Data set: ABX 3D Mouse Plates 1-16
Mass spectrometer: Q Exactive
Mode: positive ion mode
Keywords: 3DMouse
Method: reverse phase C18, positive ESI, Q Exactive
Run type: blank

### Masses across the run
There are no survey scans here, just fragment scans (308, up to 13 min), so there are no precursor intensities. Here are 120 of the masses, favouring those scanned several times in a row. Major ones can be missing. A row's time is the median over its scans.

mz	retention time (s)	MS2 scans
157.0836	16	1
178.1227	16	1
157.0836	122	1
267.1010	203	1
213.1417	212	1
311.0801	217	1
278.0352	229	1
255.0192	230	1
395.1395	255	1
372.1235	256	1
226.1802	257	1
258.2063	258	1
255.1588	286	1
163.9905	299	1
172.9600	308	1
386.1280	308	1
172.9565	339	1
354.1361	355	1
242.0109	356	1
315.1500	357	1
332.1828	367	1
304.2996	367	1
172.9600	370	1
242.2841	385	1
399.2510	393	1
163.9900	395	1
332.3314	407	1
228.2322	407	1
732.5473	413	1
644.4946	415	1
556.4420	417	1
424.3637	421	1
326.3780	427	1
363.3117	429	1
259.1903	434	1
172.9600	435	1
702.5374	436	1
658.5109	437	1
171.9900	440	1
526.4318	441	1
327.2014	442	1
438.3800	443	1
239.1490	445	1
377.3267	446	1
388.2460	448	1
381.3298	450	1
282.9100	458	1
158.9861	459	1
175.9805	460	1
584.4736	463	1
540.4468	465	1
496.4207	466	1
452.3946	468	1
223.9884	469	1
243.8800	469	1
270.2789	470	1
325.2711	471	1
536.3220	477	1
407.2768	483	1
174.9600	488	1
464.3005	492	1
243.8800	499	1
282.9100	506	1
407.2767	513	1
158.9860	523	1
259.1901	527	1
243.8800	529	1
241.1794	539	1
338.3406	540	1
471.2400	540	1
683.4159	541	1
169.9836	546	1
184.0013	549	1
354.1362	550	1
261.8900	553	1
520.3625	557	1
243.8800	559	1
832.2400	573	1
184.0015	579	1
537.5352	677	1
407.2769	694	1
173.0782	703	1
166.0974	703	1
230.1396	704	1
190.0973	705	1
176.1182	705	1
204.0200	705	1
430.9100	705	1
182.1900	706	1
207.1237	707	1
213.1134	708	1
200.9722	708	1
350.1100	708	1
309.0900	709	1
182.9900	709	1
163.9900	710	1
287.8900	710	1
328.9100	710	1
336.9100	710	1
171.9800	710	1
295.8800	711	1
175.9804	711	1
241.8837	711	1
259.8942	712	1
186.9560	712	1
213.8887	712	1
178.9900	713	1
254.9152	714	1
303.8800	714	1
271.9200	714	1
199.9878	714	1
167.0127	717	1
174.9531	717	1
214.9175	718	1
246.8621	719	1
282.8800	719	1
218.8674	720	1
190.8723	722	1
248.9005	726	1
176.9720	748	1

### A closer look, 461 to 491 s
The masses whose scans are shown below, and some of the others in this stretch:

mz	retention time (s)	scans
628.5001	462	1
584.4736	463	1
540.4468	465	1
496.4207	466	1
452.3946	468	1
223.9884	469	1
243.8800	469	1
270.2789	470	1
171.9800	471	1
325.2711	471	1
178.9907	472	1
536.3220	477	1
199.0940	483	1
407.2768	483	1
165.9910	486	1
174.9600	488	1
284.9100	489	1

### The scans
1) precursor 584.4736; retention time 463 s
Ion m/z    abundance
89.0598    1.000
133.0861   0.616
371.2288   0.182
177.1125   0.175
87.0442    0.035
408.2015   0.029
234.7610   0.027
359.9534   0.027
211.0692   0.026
Assigned product ions: 133.0861 C6H13O3+, 89.0598 C4H9O2+. [M+NH4]+ of C30H62O9; a weak lead is CCCCCCCCCCCCCCOCCOCCOCCOCCOCCOCCOCCOCCO or something close to it. Confidence 0.60.

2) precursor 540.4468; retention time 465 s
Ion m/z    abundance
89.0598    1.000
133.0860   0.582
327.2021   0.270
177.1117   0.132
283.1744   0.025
[M+NH4]+ of C28H58O8; a weak lead is CCCCCCCCCCCCCCOCCOCCOCCOCCOCCOCCOCCO or something close to it. Confidence 0.61.

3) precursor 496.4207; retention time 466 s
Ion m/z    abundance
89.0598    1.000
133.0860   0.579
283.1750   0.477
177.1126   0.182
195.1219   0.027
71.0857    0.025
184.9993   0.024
Likely formula C26H54O7 ([M+NH4]+, ion C26H58NO7+). Confidence 0.92.

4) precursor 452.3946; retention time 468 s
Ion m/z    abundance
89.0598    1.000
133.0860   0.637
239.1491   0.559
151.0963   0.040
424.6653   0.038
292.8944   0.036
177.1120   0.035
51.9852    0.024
[M+NH4]+ of C24H50O6; probably CCCCCCCCCCCCCCOCCOCCOCCOCCOCCO or a near isomer. Confidence 0.74.

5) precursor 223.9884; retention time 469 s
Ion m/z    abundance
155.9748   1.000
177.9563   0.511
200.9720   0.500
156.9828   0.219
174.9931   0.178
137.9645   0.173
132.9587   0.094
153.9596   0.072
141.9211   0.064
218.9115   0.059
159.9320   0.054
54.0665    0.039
Reads as inorganic or metal-containing ion. Confidence 0.80.

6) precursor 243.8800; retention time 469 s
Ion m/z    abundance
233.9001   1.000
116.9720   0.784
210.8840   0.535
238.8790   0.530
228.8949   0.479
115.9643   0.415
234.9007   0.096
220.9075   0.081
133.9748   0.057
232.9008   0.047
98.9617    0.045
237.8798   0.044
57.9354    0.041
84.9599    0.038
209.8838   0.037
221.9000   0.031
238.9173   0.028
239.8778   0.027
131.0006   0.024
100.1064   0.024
Reads as inorganic or metal-containing ion. Confidence 0.80.

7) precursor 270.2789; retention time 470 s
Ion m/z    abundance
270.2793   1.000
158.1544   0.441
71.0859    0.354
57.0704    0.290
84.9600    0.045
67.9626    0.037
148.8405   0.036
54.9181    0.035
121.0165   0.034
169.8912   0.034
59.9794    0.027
Assigned product ions: 158.1544 C9H20NO+, 71.0859 C5H11+. Likely formula C17H35NO ([M+H]+, ion C17H36NO+). Confidence 0.96.
Chance of each structure for C17H35NO [M+H]+:
  28% N,N-bis(2-ethylhexyl)formamide, CCCCC(CC)CN(C=O)CC(CC)CCCC
  6% N,N-dioctylformamide, CCCCCCCCN(C=O)CCCCCCCC
  4% N-octylnonanamide, CCCCCCCCNC(=O)CCCCCCCC
  62% not listed

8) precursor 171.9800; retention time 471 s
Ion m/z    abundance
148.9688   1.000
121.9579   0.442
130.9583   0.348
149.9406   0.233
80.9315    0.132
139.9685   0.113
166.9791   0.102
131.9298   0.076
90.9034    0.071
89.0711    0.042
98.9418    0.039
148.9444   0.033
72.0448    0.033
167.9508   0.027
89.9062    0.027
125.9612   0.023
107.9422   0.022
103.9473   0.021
Reads as inorganic or metal-containing ion. Confidence 0.80.

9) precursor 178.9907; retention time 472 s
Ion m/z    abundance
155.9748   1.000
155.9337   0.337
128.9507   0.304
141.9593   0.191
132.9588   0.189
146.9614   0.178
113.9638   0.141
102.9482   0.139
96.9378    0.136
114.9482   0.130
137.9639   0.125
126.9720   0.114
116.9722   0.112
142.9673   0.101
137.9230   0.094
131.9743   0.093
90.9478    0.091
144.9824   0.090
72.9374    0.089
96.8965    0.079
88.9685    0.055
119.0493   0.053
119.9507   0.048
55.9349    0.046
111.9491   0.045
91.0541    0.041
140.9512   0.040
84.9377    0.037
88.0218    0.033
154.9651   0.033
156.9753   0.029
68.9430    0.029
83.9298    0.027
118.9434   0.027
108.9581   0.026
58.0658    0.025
Reads as inorganic or metal-containing ion. Confidence 0.80.

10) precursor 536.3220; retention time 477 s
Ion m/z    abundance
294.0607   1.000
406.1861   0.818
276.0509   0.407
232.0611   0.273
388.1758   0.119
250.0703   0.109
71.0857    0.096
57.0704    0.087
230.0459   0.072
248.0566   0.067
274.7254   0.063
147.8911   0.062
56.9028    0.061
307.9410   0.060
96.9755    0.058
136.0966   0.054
Candidate ion formulas, none certain: C29H46NO8+ 0.79. Assuming C29H46NO8+: peaks explained: 406.1861 C21H28NO7+, 294.0607 C13H12NO7+. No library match.

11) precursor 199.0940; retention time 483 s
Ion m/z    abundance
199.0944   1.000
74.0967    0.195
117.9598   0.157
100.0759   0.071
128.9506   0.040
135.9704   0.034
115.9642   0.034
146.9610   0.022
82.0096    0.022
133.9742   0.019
No formula scored well. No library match.

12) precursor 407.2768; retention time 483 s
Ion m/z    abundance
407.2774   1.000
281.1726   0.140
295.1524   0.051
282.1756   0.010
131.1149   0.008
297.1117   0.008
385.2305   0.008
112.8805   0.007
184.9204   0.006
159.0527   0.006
Tentative composition C22H40NaO5+. Another ion of the same compound would help confirm this. Confidence 0.61.

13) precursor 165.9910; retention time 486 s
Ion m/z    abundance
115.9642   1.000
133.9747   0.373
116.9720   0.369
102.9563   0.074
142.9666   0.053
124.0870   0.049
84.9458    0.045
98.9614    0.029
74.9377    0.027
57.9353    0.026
Reads as inorganic or metal-containing ion. Confidence 0.80.

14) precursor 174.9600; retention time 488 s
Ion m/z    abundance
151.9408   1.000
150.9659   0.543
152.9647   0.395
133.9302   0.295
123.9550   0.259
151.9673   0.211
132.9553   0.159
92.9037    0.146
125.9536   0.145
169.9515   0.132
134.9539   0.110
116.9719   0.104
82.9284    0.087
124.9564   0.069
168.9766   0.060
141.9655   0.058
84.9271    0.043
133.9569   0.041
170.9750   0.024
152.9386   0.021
Reads as inorganic or metal-containing ion. Confidence 0.80.

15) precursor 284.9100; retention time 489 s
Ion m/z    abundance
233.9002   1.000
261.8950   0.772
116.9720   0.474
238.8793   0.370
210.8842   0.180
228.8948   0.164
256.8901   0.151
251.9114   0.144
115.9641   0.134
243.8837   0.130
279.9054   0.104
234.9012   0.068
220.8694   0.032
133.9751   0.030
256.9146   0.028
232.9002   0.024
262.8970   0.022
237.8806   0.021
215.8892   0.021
Reads as inorganic or metal-containing ion. Confidence 0.80.

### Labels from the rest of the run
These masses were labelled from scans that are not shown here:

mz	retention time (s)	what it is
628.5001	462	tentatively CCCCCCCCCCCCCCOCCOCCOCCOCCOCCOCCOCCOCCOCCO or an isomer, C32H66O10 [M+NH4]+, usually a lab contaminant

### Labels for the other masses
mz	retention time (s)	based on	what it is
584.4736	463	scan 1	tentatively CCCCCCCCCCCCCCOCCOCCOCCOCCOCCOCCOCCOCCO or an isomer, C30H62O9 [M+NH4]+, usually a lab contaminant
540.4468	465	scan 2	tentatively CCCCCCCCCCCCCCOCCOCCOCCOCCOCCOCCOCCO or an isomer, C28H58O8 [M+NH4]+, usually a lab contaminant
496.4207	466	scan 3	probably C26H54O7 [M+NH4]+, in a PEG-type series, so probably a contaminant
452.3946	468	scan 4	likely CCCCCCCCCCCCCCOCCOCCOCCOCCOCCO or an isomer, C24H50O6 [M+NH4]+, usually a lab contaminant
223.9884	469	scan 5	probably an inorganic or metal-containing ion
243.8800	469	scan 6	probably an inorganic or metal-containing ion
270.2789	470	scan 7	probably C17H35NO [M+H]+
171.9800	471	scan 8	probably an inorganic or metal-containing ion
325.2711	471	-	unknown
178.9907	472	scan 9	probably an inorganic or metal-containing ion
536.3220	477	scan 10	unknown
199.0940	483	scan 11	unknown
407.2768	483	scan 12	tentatively C22H40NaO5+
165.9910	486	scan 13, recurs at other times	probably an inorganic or metal-containing ion (perhaps background, or a peak's tail)
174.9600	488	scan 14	probably an inorganic or metal-containing ion
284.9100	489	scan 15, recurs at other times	probably an inorganic or metal-containing ion (perhaps background, or a peak's tail)